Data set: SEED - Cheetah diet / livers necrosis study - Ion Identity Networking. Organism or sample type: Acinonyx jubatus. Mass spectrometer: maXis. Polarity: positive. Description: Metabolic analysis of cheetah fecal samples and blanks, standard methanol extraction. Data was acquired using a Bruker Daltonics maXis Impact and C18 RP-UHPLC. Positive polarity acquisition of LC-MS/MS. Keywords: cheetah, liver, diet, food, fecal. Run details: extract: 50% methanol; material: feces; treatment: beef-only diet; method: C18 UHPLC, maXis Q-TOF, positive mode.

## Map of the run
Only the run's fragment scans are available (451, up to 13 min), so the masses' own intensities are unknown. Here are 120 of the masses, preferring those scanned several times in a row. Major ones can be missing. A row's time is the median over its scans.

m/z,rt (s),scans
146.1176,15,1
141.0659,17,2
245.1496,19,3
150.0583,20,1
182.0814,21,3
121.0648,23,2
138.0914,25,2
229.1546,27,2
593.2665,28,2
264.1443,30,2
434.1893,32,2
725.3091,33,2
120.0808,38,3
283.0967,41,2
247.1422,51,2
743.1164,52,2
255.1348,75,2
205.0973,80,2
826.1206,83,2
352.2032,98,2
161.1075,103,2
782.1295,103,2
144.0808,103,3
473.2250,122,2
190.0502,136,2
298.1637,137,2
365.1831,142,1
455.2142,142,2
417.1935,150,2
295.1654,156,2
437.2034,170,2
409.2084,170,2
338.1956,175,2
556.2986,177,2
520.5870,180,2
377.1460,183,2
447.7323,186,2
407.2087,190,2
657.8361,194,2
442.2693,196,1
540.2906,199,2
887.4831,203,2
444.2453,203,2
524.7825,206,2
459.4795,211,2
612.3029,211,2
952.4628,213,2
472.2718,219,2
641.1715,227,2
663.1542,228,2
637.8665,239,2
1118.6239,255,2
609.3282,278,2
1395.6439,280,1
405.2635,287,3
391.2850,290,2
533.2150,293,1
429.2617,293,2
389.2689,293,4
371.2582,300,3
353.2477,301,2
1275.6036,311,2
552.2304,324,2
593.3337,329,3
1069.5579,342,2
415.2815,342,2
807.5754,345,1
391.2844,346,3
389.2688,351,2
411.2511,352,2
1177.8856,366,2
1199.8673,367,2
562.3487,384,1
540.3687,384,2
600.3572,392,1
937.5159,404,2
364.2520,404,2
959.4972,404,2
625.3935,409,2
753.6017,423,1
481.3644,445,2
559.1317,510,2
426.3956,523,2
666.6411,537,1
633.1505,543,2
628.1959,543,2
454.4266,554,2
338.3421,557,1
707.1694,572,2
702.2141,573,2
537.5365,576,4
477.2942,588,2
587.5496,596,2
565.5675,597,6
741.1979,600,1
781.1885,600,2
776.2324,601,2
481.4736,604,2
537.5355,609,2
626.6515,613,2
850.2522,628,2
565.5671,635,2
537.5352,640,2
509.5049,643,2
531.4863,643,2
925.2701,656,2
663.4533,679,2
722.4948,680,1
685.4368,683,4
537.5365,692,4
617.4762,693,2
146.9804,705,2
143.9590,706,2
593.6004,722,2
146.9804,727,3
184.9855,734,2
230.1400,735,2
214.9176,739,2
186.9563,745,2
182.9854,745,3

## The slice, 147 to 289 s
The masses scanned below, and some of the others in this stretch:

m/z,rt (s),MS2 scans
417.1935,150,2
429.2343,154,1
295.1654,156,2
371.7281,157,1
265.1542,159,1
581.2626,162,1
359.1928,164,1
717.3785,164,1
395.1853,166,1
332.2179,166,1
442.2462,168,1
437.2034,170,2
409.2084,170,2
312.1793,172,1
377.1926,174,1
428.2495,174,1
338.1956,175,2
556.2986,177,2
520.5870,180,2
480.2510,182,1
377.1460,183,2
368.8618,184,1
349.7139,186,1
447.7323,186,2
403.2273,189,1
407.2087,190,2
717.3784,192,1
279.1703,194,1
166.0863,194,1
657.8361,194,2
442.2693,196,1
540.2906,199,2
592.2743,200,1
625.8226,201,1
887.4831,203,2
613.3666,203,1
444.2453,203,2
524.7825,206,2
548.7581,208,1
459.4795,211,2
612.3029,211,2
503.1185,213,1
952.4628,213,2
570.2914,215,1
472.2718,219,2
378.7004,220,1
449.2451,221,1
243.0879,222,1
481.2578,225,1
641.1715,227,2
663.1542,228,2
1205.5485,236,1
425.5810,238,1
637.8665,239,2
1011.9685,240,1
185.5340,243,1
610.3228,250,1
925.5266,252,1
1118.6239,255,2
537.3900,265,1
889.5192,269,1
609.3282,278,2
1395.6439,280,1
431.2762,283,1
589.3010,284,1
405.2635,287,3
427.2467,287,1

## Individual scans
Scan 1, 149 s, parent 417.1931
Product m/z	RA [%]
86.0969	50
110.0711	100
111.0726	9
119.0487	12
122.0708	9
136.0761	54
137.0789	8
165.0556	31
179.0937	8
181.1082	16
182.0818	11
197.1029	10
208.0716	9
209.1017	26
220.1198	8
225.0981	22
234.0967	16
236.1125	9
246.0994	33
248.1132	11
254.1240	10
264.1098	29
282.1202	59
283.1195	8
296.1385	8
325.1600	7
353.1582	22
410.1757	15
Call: Small ions: 136.0761 C8H10NO+, 119.0487 C8H7O+, 110.0711 C5H8N3+, 86.0969 C5H12N+. Often a marker: 136.0761 (tyrosine immonium), 110.0711 (histidine immonium), 86.0969 (leucine or isoleucine immonium); isomers are possible. No confident formula. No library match.

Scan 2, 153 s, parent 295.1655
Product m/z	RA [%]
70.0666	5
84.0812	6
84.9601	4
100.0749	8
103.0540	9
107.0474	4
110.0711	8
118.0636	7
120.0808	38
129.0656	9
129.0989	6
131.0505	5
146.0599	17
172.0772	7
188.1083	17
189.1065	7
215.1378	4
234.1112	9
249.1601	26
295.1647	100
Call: Likely H-Tyr-Leu-OH, CC(C)CC(NC(=O)C(N)Cc1ccc(O)cc1)C(=O)O or a close isomer (C15H22N2O4, [M+H]+). Class: Carboxylic acids and derivatives. A better scan would help confirm this.
Chance of each structure for C15H22N2O4 [M+H]+: H-Tyr-Leu-OH, CC(C)CC(NC(=O)C(N)Cc1ccc(O)cc1)C(=O)O: 36% | H-Tyr-Ile-OH, CCC(C)C(NC(=O)C(N)Cc1ccc(O)cc1)C(=O)O: 8% | none of these: 56%
Peaks: m/z 84.0812 C5H10N+ | m/z 100.0749 C5H10NO+ (loss of C10H13NO3) | m/z 103.0540 C8H7+ (loss of C7H16N2O4) | m/z 120.0808 C8H10N+ (loss of C7H13NO4) | m/z 129.0656 C5H9N2O2+ (loss of C10H14O2) | m/z 146.0599 C9H8NO+ (loss of C6H15NO3) | m/z 249.1601 C14H21N2O2+ (loss of CH2O2) | m/z 295.1647 precursor

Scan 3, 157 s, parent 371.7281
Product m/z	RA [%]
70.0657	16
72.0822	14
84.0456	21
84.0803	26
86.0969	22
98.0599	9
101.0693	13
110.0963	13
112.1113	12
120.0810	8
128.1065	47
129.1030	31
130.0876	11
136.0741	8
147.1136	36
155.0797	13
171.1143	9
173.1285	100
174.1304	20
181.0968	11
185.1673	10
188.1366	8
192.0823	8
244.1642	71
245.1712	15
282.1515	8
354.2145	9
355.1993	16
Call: Small ions: 120.0810 C8H10N+, 110.0963 C7H12N+, 98.0599 C5H8NO+, 86.0969 C5H12N+. Often a marker: 86.0969 (leucine or isoleucine immonium); isomers are possible. No confident formula. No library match.

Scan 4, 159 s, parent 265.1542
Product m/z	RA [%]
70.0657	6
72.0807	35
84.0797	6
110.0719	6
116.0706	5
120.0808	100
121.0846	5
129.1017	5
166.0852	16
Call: Ion C14H21N2O3+, likely [M+H]+ of C14H20N2O3; structure open.
Chance of each structure for C14H20N2O3 [M+H]+: Valylphenylalanine, CC(C)C(N)C(=O)NC(Cc1ccccc1)C(=O)O: 10% | none of these: 90%
Peaks: m/z 70.0657 C4H8N+ (loss of C10H13NO3) | m/z 72.0807 C4H10N+ (loss of C10H11NO3) | m/z 116.0706 C5H10NO2+ (loss of C9H11NO) | m/z 120.0808 C8H10N+ (loss of C6H11NO3) | m/z 129.1017 C6H13N2O+ (loss of C8H8O2)

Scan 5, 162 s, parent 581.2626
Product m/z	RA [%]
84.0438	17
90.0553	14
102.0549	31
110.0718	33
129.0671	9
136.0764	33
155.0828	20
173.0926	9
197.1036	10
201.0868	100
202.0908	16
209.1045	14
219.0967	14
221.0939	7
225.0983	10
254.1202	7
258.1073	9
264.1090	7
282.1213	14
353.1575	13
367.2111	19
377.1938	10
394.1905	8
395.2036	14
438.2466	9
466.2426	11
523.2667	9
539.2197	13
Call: Small ions: 173.0926 C7H13N2O3+, 102.0549 C4H8NO2+, 90.0553 C3H8NO2+. No confident formula. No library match.

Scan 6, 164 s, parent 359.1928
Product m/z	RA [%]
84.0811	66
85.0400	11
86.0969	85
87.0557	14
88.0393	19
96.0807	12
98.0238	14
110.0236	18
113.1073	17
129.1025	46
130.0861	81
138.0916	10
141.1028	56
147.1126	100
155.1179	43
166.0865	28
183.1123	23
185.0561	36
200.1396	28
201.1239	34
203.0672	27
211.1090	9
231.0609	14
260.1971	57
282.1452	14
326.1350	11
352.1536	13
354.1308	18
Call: Small ions: 166.0865 C9H12NO2+, 155.1179 C8H15N2O+, 147.1126 C6H15N2O2+, 138.0916 C8H12NO+, 130.0861 C6H12NO2+, 129.1025 C6H13N2O+, 113.1073 C6H13N2+, 110.0236 C5H4NO2+, 98.0238 C4H4NO2+, 96.0807 C6H10N+, 88.0393 C3H6NO2+, 87.0557 C3H7N2O+, 86.0969 C5H12N+, 85.0400 C3H5N2O+, 84.0811 C5H10N+. Often a marker: 86.0969 (leucine or isoleucine immonium), 84.0811 (lysine or pipecolate immonium); isomers are possible. Tentative formulas, best first: C15H27N4O6+, score 0.19. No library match.

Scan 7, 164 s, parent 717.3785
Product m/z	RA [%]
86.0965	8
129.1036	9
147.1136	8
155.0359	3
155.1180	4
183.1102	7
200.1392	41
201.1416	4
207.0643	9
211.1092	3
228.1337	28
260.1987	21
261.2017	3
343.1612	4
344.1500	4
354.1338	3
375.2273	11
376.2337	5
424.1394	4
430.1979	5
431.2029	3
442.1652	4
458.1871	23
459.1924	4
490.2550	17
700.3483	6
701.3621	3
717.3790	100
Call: Ion C30H53N8O12+, likely [M+H]+ of C30H52N8O12; structure open.
Peaks: m/z 86.0965 C5H12N+ | m/z 147.1136 C6H15N2O2+ | m/z 155.1180 C8H15N2O+ | m/z 200.1392 C9H18N3O2+ | m/z 207.0643 C11H11O4+ | m/z 228.1337 C10H18N3O3+ | m/z 343.1612 C14H23N4O6+ | m/z 354.1338 C20H20NO5+ | m/z 375.2273 C21H31N2O4+ | m/z 430.1979 C24H30O7+• | m/z 431.2029 C19H31N2O9+ | m/z 442.1652 C13H26N6O11+• | m/z 490.2550 C25H36N3O7+ | m/z 717.3790 precursor

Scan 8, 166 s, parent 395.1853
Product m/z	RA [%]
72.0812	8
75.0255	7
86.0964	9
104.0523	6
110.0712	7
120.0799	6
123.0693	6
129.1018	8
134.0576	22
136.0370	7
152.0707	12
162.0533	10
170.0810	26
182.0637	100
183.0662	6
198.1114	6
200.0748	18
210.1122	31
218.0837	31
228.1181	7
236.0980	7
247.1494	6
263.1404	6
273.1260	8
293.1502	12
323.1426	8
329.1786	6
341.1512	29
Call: Small ions: 170.0810 C8H12NO3+, 152.0707 C8H10NO2+, 110.0712 C5H8N3+, 86.0964 C5H12N+, 72.0812 C4H10N+. No confident formula. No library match.

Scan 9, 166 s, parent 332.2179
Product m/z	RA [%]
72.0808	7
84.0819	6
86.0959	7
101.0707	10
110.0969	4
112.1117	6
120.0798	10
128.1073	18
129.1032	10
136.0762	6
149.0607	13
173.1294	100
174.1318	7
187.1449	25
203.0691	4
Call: Ion C15H30N3O5+, likely [M+H]+ of C15H29N3O5; structure open.
Chance of each structure for C15H29N3O5 [M+H]+: Thr-Val-Ile, CCC(C)C(NC(=O)C(NC(=O)C(N)C(C)O)C(C)C)C(=O)O: 19% | Thr-Val-Leu, CC(C)CC(NC(=O)C(NC(=O)C(N)C(C)O)C(C)C)C(=O)O: 17% | none of these: 64%
Peaks: m/z 72.0808 C4H10N+ | m/z 86.0959 C5H12N+ | m/z 101.0707 C4H9N2O+ | m/z 110.0969 C7H12N+ | m/z 112.1117 C7H14N+ | m/z 128.1073 C7H14NO+ | m/z 129.1032 C6H13N2O+ | m/z 136.0762 C8H10NO+ | m/z 149.0607 C9H9O2+ | m/z 173.1294 C8H17N2O2+ (loss of C7H13NO3) | m/z 187.1449 C9H19N2O2+ (loss of C6H11NO3)

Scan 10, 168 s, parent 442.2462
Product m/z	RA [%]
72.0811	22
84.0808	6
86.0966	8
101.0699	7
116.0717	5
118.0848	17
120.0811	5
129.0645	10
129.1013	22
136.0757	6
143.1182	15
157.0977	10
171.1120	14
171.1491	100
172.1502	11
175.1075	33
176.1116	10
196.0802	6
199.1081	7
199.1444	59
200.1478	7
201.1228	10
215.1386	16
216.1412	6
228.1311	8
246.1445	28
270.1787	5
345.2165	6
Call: Small ions: 171.1491 C9H19N2O+, 143.1182 C7H15N2O+, 136.0757 C8H10NO+, 86.0966 C5H12N+, 84.0808 C5H10N+, 72.0811 C4H10N+. No confident formula. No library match.

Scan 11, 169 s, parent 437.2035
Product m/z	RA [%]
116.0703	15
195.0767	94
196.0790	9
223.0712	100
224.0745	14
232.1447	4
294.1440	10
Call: Best ion formula, uncertain: C20H29N4O7+.
Peaks: m/z 116.0703 C5H10NO2+ | m/z 195.0767 C9H11N2O3+ | m/z 223.0712 C10H11N2O4+ | m/z 232.1447 C13H18N3O+ | m/z 294.1440 C14H20N3O4+ (loss of C6H9NO3)

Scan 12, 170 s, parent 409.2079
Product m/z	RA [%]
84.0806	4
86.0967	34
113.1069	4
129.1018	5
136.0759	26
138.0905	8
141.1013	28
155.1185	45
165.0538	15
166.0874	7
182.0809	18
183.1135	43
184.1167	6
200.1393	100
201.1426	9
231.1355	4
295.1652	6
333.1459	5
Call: [M+H]+ of C19H28N4O6; a weak lead is Asn-Leu-Tyr, CC(C)CC(NC(=O)C(N)CC(N)=O)C(=O)NC(Cc1ccc(O)cc1)C(=O)O or something close to it.
Chance of each structure for C19H28N4O6 [M+H]+: Asn-Leu-Tyr, CC(C)CC(NC(=O)C(N)CC(N)=O)C(=O)NC(Cc1ccc(O)cc1)C(=O)O: 42% | Asn-Ile-Tyr, CCC(C)C(NC(=O)C(N)CC(N)=O)C(=O)NC(Cc1ccc(O)cc1)C(=O)O: 10% | none of these: 48%
Peaks: m/z 84.0806 C5H10N+ | m/z 86.0967 C5H12N+ | m/z 113.1069 C6H13N2+ | m/z 129.1018 C6H13N2O+ | m/z 136.0759 C8H10NO+ | m/z 155.1185 C8H15N2O+ | m/z 165.0538 C9H9O3+ | m/z 182.0809 C9H12NO3+ | m/z 183.1135 C9H15N2O2+ | m/z 200.1393 C9H18N3O2+ | m/z 295.1652 C15H23N2O4+ (loss of C4H6N2O2)

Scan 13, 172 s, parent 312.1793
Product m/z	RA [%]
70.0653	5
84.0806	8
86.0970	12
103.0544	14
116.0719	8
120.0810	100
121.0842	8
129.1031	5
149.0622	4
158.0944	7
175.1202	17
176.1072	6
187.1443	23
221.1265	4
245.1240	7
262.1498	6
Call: Small ions: 120.0810 C8H10N+, 103.0544 C8H7+, 84.0806 C5H10N+, 70.0653 C4H8N+. Often a marker: 120.0810 (phenylalanine immonium); isomers are possible. No confident formula. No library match.

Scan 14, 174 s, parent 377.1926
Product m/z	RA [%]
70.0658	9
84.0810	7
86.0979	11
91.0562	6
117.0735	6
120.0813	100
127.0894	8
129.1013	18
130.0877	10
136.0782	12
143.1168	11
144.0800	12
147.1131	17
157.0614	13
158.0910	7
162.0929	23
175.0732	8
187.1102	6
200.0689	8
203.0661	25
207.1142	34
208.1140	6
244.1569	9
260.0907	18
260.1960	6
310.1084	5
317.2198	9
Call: Small ions: 147.1131 C6H15N2O2+, 84.0810 C5H10N+. No confident formula. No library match.

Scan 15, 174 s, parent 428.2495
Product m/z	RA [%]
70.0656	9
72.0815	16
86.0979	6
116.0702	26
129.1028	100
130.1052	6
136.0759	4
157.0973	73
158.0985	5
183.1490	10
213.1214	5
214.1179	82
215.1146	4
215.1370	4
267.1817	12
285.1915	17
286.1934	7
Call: [M+H]+ of C19H33N5O6; a weak lead is CC(C)C(NC(=O)CN)C(=O)NCC(=O)NC(C(=O)N1CCCC1C(=O)O)C(C)C or something close to it.
Peaks: m/z 70.0656 C4H8N+ | m/z 72.0815 C4H10N+ | m/z 116.0702 C5H10NO2+ | m/z 129.1028 C6H13N2O+ | m/z 136.0759 C8H10NO+ | m/z 157.0973 C7H13N2O2+ | m/z 183.1490 C10H19N2O+ | m/z 214.1179 C9H16N3O3+ | m/z 215.1146 C8H15N4O3+ | m/z 267.1817 C13H23N4O2+ (loss of C6H11NO4) | m/z 285.1915 C13H25N4O3+ (loss of C6H9NO3)

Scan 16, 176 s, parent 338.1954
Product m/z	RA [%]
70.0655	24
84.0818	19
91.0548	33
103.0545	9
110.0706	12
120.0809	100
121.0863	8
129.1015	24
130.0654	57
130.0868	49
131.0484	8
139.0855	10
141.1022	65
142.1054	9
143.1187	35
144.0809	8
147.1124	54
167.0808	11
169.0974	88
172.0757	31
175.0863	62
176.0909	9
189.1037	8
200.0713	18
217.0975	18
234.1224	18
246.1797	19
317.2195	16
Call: Small ions: 147.1124 C6H15N2O2+, 144.0809 C10H10N+, 141.1022 C7H13N2O+, 130.0868 C6H12NO2+, 130.0654 C9H8N+, 120.0809 C8H10N+, 103.0545 C8H7+, 70.0655 C4H8N+. Often a marker: 130.0654 (indole methylene), 120.0809 (phenylalanine immonium), 70.0655 (proline immonium); isomers are possible. No confident formula. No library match.

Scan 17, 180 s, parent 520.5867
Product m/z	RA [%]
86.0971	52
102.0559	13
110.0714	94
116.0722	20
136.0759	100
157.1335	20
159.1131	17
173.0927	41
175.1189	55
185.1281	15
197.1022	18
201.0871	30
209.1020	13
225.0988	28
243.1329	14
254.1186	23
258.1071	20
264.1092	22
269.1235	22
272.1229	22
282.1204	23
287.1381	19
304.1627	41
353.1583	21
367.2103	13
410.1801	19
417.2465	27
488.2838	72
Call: Small ions: 173.0927 C7H13N2O3+, 159.1131 C7H15N2O2+, 157.1335 C8H17N2O+, 136.0759 C8H10NO+, 110.0714 C5H8N3+. Often a marker: 136.0759 (tyrosine immonium), 110.0714 (histidine immonium); isomers are possible. No confident formula. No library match.

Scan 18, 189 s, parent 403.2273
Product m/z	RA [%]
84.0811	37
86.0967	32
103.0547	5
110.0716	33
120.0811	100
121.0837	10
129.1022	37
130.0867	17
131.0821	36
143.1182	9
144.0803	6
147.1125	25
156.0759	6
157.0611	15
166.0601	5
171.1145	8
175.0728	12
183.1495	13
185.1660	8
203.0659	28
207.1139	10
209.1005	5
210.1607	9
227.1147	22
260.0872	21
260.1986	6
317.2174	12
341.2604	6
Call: Small ions: 157.0611 C6H9N2O3+, 147.1125 C6H15N2O2+, 144.0803 C10H10N+, 143.1182 C7H15N2O+, 130.0867 C6H12NO2+, 129.1022 C6H13N2O+, 120.0811 C8H10N+, 110.0716 C5H8N3+, 103.0547 C8H7+, 86.0967 C5H12N+, 84.0811 C5H10N+. Often a marker: 120.0811 (phenylalanine immonium), 110.0716 (histidine immonium), 86.0967 (leucine or isoleucine immonium); isomers are possible. No confident formula. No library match.

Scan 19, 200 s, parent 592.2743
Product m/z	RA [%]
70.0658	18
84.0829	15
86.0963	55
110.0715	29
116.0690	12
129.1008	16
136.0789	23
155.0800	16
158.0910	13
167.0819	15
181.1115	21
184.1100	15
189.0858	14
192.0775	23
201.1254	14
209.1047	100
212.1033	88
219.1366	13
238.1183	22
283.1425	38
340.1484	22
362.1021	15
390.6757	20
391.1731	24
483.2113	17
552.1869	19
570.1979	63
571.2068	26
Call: Small ions: 167.0819 C8H11N2O2+, 110.0715 C5H8N3+, 86.0963 C5H12N+. Often a marker: 110.0715 (histidine immonium), 86.0963 (leucine or isoleucine immonium); isomers are possible. No confident formula. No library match.

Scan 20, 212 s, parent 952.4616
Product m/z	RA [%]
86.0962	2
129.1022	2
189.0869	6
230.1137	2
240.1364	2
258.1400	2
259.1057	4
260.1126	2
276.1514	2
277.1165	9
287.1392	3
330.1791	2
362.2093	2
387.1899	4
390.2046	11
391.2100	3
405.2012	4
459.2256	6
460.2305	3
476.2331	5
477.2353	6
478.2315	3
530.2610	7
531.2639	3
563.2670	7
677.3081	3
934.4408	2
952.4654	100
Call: Best ion formula, uncertain: C42H66N9O16+.
Peaks: m/z 86.0962 C5H12N+ | m/z 129.1022 C6H13N2O+ | m/z 189.0869 C7H13N2O4+ | m/z 230.1137 C9H16N3O4+ | m/z 259.1057 C10H11N8O+ | m/z 260.1126 C11H18NO6+ | m/z 276.1514 C20H20O+• | m/z 277.1165 C10H13N8O2+ | m/z 287.1392 C16H19N2O3+ | m/z 330.1791 C14H20N9O+ | m/z 362.2093 C20H24N7+ | m/z 405.2012 C21H29N2O6+ | m/z 459.2256 C24H27N8O2+ | m/z 478.2315 C23H28N9O3+ | m/z 677.3081 C23H47N7O16+• | m/z 952.4654 precursor

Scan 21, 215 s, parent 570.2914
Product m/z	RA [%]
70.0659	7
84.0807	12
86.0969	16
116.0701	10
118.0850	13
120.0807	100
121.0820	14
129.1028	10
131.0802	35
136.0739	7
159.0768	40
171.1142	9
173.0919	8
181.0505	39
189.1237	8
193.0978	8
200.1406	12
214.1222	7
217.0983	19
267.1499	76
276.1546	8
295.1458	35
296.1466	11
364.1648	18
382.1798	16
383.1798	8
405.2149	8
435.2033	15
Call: Small ions: 173.0919 C7H13N2O3+, 159.0768 C6H11N2O3+, 129.1028 C6H13N2O+, 120.0807 C8H10N+, 86.0969 C5H12N+, 84.0807 C5H10N+. Often a marker: 120.0807 (phenylalanine immonium), 86.0969 (leucine or isoleucine immonium); isomers are possible. No confident formula. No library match.

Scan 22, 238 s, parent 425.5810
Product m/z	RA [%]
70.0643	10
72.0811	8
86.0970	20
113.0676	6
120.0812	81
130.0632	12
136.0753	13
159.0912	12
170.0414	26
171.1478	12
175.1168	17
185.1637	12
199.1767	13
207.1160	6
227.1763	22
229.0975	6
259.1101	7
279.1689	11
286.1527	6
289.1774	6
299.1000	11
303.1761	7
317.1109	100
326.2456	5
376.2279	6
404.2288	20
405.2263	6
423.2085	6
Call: Small ions: 136.0753 C8H10NO+, 120.0812 C8H10N+, 72.0811 C4H10N+. Often a marker: 120.0812 (phenylalanine immonium); isomers are possible. No confident formula. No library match.

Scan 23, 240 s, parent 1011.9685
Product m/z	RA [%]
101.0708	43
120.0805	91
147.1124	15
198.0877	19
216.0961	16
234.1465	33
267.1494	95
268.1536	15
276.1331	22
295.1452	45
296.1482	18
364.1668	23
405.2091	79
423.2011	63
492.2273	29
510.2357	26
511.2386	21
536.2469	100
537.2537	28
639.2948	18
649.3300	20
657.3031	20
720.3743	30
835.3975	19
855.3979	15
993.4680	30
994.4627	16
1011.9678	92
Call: Small ions: 147.1124 C6H15N2O2+, 120.0805 C8H10N+, 101.0708 C4H9N2O+. Often a marker: 120.0805 (phenylalanine immonium); isomers are possible. No confident formula. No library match.

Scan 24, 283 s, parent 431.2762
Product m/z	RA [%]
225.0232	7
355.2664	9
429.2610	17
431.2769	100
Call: Ion formula C24H40NaO5+; adduct and structure open. A better scan would help confirm this.

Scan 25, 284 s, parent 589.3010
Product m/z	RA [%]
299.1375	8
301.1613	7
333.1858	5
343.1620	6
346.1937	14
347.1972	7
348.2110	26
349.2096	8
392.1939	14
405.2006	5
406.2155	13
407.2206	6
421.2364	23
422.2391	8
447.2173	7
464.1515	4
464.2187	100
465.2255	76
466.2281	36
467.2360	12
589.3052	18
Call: Ion C33H41N4O6+, likely [M+H]+ of C33H40N4O6; structure open. Class: Tetrapyrroles and derivatives.
Chance of each structure for C33H40N4O6 [M+H]+: CC=C1C(=CC2=NC(=Cc3[nH]c(CC4NC(=O)C(CC)=C4C)c(C)c3CCC(=O)O)C(CCC(=O)O)=C2C)NC(=O)C1C (in silico): 13% | none of these: 87%
Peaks: m/z 333.1858 C23H25O2+ | m/z 343.1620 C14H23N4O6+ | m/z 346.1937 C24H26O2+• | m/z 392.1939 C20H28N2O6+• | m/z 447.2173 C28H31O5+ (loss of C5H10N4O) | m/z 464.2187 C26H30N3O5+ (loss of C7H11NO) | m/z 465.2255 C26H31N3O5+• | m/z 589.3052 precursor

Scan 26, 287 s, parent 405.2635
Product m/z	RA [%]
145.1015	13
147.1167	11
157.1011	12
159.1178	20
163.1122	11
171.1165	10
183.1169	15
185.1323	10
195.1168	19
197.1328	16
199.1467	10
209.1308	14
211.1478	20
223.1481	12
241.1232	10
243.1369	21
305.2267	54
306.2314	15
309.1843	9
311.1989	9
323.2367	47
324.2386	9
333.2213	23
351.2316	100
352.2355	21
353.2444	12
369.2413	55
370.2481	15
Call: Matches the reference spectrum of 3a-7,12-diketo-cholanic-acid. Formula C24H36O5, ion [M+H]+, structure CC(CCC(=O)O)C1CCC2C3C(=O)CC4CC(O)CCC4(C)C3CC(=O)C12C.
Peaks: m/z 145.1015 C11H13+ | m/z 147.1167 C11H15+ | m/z 157.1011 C12H13+ | m/z 159.1178 C12H15+ | m/z 163.1122 C11H15O+ | m/z 171.1165 C13H15+ | m/z 183.1169 C14H15+ | m/z 185.1323 C14H17+ | m/z 195.1168 C15H15+ | m/z 197.1328 C15H17+ | m/z 211.1478 C16H19+ (loss of C8H18O5) | m/z 305.2267 C23H29+ | m/z 309.1843 C21H25O2+ | m/z 323.2367 C23H31O+ | m/z 333.2213 C24H29O+ | m/z 351.2316 C24H31O2+ (loss of 3 H2O)

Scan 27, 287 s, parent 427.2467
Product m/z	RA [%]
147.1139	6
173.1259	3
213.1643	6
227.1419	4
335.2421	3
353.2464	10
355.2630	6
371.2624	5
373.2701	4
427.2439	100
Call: Comes out with scan 26, and the two masses fit one molecule, C24H36O5, as [M+H]+ there and [M+Na]+ here. That would make the ion C24H36NaO5+.

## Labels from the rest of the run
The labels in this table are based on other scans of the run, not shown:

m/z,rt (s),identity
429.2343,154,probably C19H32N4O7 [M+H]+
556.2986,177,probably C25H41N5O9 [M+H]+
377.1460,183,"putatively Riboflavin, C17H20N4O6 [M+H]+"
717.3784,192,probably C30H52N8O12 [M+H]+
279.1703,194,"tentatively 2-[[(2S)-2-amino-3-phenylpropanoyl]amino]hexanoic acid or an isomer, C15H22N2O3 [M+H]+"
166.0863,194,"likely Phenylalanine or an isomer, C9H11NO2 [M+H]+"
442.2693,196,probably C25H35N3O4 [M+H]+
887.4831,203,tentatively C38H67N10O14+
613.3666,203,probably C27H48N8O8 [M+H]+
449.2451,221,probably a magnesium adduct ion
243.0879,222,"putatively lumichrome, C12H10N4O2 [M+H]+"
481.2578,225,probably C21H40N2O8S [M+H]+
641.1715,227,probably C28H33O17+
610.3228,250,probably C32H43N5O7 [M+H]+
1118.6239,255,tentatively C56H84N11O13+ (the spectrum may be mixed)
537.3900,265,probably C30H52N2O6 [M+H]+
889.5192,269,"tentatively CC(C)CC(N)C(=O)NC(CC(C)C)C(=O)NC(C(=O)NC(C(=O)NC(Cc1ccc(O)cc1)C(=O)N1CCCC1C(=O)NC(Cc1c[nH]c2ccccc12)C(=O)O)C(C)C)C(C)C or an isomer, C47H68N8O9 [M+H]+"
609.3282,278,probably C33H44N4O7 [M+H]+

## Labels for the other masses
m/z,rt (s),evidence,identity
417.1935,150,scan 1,no label
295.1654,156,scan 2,"likely H-Tyr-Leu-OH or an isomer, C15H22N2O4 [M+H]+"
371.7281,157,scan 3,no label
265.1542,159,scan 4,probably C14H20N2O3 [M+H]+
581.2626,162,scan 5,no label
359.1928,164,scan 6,no label
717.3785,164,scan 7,probably C30H52N8O12 [M+H]+
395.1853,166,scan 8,no label
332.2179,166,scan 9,probably C15H29N3O5 [M+H]+
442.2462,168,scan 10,no label
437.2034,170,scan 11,tentatively C20H29N4O7+
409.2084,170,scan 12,"tentatively Asn-Leu-Tyr or an isomer, C19H28N4O6 [M+H]+"
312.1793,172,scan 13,no label
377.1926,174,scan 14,no label
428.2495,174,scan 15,"tentatively CC(C)C(NC(=O)CN)C(=O)NCC(=O)NC(C(=O)N1CCCC1C(=O)O)C(C)C or an isomer, C19H33N5O6 [M+H]+"
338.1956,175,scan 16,no label
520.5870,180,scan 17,no label
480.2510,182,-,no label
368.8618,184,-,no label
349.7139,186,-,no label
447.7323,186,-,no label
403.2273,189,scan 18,no label
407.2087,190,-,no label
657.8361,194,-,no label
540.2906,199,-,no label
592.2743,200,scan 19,no label
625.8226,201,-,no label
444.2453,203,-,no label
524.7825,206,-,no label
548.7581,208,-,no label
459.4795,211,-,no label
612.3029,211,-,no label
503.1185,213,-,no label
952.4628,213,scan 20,tentatively C42H66N9O16+
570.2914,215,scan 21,no label
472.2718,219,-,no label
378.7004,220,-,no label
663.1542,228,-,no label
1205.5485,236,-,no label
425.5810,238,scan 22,no label
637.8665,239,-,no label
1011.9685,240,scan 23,no label
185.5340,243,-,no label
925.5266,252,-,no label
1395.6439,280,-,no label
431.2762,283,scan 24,probably C24H40NaO5+
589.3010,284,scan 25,probably C33H40N4O6 [M+H]+
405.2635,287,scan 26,"putatively 3a-7,12-diketo-cholanic-acid, C24H36O5 [M+H]+"
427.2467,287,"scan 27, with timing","probably [M+Na]+ of the molecule that gives 405.2635 (putatively 3a-7,12-diketo-cholanic-acid)"

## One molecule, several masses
- At 287 s, 2 masses probably come from one molecule, putatively 3a-7,12-diketo-cholanic-acid (C24H36O5): 405.2635 [M+H]+ and 427.2467 [M+Na]+.